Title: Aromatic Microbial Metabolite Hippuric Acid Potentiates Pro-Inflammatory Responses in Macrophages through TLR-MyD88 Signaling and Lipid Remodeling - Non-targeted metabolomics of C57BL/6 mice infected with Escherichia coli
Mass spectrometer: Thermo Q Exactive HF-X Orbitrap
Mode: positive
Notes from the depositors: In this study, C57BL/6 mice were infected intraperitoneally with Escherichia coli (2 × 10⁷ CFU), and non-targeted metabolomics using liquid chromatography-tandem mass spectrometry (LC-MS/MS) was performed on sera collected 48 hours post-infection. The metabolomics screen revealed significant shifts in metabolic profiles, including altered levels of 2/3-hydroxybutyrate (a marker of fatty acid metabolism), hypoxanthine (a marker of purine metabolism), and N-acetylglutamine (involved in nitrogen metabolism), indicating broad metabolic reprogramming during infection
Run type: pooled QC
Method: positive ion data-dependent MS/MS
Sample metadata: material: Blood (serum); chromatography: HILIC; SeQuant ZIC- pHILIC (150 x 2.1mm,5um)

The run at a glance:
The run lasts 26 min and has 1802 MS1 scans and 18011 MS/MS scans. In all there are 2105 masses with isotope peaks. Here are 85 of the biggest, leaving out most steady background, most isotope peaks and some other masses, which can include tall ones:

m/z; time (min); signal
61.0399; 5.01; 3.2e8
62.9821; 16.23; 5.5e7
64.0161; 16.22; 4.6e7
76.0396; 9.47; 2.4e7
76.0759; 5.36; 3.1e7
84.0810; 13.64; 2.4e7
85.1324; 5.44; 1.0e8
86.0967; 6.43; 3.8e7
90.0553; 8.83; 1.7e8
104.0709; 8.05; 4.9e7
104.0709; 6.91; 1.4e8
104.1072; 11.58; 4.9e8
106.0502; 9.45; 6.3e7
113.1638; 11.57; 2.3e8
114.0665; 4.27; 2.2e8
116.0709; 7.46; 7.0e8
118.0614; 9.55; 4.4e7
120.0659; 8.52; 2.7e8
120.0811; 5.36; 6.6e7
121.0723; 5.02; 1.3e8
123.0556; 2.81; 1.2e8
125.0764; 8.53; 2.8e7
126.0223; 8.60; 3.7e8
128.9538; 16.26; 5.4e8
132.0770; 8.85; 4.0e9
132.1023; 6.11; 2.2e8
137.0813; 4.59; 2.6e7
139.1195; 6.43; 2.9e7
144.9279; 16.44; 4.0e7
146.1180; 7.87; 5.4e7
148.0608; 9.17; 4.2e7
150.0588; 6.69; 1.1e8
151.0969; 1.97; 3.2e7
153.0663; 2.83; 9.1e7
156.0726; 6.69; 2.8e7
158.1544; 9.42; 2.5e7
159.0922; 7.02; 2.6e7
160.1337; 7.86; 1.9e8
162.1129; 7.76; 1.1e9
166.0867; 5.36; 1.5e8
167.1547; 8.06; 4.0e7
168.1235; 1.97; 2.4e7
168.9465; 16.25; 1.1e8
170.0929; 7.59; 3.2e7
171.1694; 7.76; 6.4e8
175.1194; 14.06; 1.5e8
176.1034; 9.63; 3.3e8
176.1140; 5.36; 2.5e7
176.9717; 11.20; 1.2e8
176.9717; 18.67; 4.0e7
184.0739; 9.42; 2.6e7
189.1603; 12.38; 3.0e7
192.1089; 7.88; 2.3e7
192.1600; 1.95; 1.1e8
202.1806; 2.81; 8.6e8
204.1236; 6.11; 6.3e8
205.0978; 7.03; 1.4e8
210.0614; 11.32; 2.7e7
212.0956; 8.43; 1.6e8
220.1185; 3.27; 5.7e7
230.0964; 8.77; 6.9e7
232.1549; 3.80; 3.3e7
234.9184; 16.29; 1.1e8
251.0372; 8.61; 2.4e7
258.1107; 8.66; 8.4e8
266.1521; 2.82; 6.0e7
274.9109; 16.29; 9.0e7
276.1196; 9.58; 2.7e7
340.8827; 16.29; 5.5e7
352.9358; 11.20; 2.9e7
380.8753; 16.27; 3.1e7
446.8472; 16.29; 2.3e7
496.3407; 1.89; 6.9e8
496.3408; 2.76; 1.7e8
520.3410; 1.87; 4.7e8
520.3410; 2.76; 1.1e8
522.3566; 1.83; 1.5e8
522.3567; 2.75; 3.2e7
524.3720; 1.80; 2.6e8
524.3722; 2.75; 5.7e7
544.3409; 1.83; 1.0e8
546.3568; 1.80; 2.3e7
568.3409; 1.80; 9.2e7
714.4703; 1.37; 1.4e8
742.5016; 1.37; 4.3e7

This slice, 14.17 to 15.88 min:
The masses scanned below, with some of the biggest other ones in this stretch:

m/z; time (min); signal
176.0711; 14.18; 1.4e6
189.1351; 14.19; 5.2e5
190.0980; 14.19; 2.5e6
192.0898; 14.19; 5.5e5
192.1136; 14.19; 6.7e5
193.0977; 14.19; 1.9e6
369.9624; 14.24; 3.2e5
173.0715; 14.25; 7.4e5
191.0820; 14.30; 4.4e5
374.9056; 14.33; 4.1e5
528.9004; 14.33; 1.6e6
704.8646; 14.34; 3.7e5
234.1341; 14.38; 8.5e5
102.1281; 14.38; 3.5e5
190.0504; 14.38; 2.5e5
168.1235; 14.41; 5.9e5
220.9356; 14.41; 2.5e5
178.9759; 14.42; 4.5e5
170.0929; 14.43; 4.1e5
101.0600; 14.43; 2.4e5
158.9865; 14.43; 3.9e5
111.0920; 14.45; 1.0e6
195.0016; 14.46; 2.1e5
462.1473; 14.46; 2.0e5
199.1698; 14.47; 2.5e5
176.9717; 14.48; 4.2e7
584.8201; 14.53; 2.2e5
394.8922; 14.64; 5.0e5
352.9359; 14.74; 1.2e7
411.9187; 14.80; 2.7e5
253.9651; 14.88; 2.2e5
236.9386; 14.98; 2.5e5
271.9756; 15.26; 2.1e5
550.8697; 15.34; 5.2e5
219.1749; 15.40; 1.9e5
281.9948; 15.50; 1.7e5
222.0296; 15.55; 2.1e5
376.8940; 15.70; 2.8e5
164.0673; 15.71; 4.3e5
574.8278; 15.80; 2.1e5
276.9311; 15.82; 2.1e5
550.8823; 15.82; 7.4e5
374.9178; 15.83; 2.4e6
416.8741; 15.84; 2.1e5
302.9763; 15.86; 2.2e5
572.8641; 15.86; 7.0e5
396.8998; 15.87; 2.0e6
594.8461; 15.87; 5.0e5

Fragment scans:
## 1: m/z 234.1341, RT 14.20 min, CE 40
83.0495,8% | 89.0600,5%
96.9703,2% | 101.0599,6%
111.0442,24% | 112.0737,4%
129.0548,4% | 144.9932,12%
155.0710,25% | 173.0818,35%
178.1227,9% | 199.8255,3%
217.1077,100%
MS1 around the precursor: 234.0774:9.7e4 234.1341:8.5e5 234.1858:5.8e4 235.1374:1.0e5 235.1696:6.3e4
Ion formula C10H20NO5+; adduct and structure open. Confidence 1.00.
Assigned peaks: 83.0495 C5H7O+ | 89.0600 C4H9O2+ | 101.0599 C5H9O2+ | 111.0442 C6H7O2+ | 155.0710 C8H11O3+ | 173.0818 C8H13O4+ loss of C2H7NO | 217.1077 C10H17O5+ loss of NH3

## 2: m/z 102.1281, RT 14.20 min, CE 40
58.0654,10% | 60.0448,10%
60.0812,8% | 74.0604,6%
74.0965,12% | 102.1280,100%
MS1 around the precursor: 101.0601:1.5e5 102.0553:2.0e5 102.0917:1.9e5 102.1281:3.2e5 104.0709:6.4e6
Ion formula C6H16N+; adduct and structure open. Confidence 1.00. Class: Organonitrogen compounds.
Assigned peaks: 58.0654 C3H8N+ loss of C3H8 | 60.0812 C3H10N+ loss of C3H6 | 74.0965 C4H12N+ loss of C2H4 | 102.1280 precursor

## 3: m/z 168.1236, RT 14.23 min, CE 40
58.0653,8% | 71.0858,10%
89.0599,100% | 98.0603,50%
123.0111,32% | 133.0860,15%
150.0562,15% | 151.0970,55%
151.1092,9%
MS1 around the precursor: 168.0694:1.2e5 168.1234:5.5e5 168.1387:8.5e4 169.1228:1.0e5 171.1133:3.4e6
Ion formula C6H18NO4+; adduct and structure open. Confidence 1.00.
Assigned peaks: 71.0858 C5H11+ | 89.0599 C4H9O2+ | 133.0860 C6H13O3+ loss of H2O + NH3 | 151.0970 C6H15O4+ loss of NH3

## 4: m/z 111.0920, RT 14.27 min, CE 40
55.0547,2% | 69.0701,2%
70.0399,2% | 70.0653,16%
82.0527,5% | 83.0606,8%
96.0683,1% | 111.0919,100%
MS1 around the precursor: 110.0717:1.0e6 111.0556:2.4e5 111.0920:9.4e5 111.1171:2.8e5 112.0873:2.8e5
Ion formula C6H11N2+; adduct and structure open. Confidence 1.00.
Assigned peaks: 55.0547 C4H7+ loss of C2H4N2 | 69.0701 C5H9+ loss of CH2N2 | 70.0653 C4H8N+ loss of C2H3N | 83.0606 C4H7N2+ loss of C2H4 | 111.0919 precursor

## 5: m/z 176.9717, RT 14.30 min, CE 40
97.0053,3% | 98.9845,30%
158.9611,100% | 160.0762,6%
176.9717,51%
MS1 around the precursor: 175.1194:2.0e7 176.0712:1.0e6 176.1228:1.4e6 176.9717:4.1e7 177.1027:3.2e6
Tentatively Medronic acid, O=P(O)(O)CP(=O)(O)O (CH6O6P2, [M+H]+). Confidence 0.53.
Chance of each structure for CH6O6P2 [M+H]+: Medronic acid, O=P(O)(O)CP(=O)(O)O, p=0.53 | none of these, p=0.47
Assigned peaks: 158.9611 CH5O5P2+ loss of H2O | 176.9717 precursor

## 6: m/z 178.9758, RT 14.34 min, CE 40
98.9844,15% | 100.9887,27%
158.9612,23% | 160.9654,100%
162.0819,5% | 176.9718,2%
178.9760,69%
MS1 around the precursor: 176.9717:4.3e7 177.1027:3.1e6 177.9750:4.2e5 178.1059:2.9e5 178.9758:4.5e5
Reads as inorganic or metal-containing ion. Confidence 0.80.

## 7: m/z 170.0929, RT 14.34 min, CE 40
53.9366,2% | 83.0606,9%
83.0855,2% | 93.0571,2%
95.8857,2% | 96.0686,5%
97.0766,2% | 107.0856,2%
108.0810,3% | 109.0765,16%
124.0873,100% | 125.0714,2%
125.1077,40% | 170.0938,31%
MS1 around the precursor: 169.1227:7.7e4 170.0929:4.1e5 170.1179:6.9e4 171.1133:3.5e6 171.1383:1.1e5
[M+H]+ of C7H11N3O2, probably 1-Methyl-L-histidine, Cn1cnc(CC(N)C(=O)O)c1. Confidence 0.76.
Chance of each structure for C7H11N3O2 [M+H]+: 1-Methyl-L-histidine, Cn1cnc(CC(N)C(=O)O)c1, p=0.76 | 3-methylhistidine, Cn1cncc1CC(N)C(=O)O, p=0.04 | none of these, p=0.20
Assigned peaks: 83.0606 C4H7N2+ (piece *c1cn(C)cn1) | 109.0765 C6H9N2+ loss of CH3NO2 | 124.0873 C6H10N3+ loss of CH2O2 | 170.0938 precursor

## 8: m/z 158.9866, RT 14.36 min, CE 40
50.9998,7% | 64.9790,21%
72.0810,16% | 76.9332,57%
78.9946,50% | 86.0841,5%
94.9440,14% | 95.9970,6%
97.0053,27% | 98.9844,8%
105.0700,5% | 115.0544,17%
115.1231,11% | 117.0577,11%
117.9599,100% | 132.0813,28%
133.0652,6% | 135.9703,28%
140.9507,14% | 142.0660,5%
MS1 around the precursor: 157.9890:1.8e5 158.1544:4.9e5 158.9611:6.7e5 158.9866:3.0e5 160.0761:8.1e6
Reads as inorganic or metal-containing ion. Confidence 0.80. The spectrum may be mixed.

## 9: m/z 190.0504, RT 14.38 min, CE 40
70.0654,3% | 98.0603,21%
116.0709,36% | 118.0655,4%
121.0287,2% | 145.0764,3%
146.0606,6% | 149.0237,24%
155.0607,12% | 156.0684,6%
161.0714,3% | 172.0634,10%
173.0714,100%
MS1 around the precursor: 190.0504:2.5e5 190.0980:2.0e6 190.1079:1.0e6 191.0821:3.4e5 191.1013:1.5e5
Ion formula probably C10H8NO3+. This spectrum alone may not be enough to confirm it. Much of the strong signal is not assigned to this ion. The spectrum may be mixed.

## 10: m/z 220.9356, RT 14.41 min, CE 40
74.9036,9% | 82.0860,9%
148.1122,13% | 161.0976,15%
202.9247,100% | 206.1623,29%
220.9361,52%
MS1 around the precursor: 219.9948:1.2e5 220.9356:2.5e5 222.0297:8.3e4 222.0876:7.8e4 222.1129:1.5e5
Reads as inorganic or metal-containing ion. Confidence 0.80.

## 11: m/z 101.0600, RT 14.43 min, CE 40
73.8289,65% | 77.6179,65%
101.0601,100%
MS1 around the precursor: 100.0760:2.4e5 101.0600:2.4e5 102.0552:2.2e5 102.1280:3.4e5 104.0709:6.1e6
Ion formula C5H9O2+; adduct and structure open. A better scan would help confirm this.

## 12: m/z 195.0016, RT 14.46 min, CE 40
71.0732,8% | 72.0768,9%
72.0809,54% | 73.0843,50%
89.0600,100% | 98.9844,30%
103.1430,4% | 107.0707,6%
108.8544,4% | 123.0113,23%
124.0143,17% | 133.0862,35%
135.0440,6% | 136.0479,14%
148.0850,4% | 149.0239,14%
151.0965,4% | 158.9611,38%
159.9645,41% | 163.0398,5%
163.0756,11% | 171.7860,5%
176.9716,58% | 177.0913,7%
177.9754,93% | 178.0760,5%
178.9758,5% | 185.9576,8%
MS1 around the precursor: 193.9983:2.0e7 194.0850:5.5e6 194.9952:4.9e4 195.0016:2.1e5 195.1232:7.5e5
Ion formula CH10NO6P2+; adduct and structure open. What was isolated is the M+1 isotope of that ion. The spectrum may be mixed.

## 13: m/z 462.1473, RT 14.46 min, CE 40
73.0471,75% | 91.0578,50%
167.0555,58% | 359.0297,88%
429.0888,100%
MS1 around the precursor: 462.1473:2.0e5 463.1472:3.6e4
Reads as siloxane background ion. Confidence 0.95.

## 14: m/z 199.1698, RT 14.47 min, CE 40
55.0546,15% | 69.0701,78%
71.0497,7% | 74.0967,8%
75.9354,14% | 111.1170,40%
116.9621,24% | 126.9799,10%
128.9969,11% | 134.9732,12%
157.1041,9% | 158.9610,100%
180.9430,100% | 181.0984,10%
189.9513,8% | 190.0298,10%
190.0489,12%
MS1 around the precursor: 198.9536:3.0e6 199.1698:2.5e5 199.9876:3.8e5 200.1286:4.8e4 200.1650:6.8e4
Ion formula C12H23O2+; adduct and structure open. The spectrum may be mixed.

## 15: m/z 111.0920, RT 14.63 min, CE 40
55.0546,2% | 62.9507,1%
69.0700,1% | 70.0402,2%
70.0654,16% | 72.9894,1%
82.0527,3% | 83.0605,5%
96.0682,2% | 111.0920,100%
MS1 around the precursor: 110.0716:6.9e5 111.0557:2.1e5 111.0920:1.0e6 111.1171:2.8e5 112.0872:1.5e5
Ion formula C6H11N2+; adduct and structure open. Confidence 1.00.
Assigned peaks: 55.0546 C4H7+ loss of C2H4N2 | 69.0700 C5H9+ loss of CH2N2 | 70.0654 C4H8N+ loss of C2H3N | 83.0605 C4H7N2+ loss of C2H4 | 111.0920 precursor

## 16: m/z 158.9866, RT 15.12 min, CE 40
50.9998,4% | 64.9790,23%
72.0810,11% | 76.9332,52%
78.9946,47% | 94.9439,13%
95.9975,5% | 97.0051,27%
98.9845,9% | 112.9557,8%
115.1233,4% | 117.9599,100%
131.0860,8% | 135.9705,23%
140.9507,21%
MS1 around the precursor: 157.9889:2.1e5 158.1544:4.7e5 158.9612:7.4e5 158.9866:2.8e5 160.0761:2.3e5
Reads as inorganic or metal-containing ion. Confidence 0.80. The spectrum may be mixed.

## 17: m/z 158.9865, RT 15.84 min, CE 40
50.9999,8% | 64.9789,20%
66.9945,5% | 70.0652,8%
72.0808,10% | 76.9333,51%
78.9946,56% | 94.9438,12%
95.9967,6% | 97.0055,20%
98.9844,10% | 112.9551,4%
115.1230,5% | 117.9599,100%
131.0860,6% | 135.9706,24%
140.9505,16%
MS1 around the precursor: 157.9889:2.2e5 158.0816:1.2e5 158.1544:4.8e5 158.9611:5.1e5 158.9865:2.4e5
Reads as inorganic or metal-containing ion. Confidence 0.80. The spectrum may be mixed.

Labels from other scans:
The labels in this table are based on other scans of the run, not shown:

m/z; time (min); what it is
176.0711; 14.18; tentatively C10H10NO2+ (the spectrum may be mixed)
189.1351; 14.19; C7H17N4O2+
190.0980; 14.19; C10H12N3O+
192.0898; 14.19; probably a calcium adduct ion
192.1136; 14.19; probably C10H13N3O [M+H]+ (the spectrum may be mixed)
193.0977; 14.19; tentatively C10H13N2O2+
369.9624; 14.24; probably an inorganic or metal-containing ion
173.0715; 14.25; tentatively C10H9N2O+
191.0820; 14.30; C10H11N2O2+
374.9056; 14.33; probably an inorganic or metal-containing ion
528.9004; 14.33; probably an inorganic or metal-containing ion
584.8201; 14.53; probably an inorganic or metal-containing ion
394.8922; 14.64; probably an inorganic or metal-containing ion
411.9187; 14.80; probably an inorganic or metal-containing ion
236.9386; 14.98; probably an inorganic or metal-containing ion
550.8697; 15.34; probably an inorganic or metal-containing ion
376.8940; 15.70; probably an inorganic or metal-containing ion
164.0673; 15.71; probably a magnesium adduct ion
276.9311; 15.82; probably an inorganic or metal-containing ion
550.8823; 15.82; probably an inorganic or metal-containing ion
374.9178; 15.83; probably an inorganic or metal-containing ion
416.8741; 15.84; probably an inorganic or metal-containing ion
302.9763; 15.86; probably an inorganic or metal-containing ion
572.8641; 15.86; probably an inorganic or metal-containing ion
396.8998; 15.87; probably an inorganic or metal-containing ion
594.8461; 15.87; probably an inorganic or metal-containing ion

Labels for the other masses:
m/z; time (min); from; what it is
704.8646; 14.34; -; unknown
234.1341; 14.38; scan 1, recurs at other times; C10H20NO5+ (perhaps background, or a peak's tail)
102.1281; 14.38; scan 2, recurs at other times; C6H16N+ (perhaps background, or a peak's tail)
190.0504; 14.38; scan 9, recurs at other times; tentatively C10H8NO3+ (the spectrum may be mixed) (perhaps background, or a peak's tail)
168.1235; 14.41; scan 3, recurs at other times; C6H18NO4+ (perhaps background, or a peak's tail)
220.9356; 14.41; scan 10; probably an inorganic or metal-containing ion
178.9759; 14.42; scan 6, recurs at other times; probably an inorganic or metal-containing ion (perhaps background, or a peak's tail)
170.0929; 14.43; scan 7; likely 1-Methyl-L-histidine, C7H11N3O2 [M+H]+
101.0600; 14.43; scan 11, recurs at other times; probably C5H9O2+ (perhaps background, or a peak's tail)
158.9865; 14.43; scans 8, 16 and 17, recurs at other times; probably an inorganic or metal-containing ion (perhaps background, or a peak's tail)
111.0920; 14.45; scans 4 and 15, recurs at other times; C6H11N2+ (perhaps background, or a peak's tail)
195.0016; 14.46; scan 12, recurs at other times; perhaps an isotope peak of CH10NO6P2+ (perhaps background, or a peak's tail)
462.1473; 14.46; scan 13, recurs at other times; probably a siloxane background ion (perhaps background, or a peak's tail)
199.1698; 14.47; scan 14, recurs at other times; probably C12H23O2+ (the spectrum may be mixed) (perhaps background, or a peak's tail)
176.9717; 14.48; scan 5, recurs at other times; tentatively Medronic acid, CH6O6P2 [M+H]+ (perhaps background, or a peak's tail)
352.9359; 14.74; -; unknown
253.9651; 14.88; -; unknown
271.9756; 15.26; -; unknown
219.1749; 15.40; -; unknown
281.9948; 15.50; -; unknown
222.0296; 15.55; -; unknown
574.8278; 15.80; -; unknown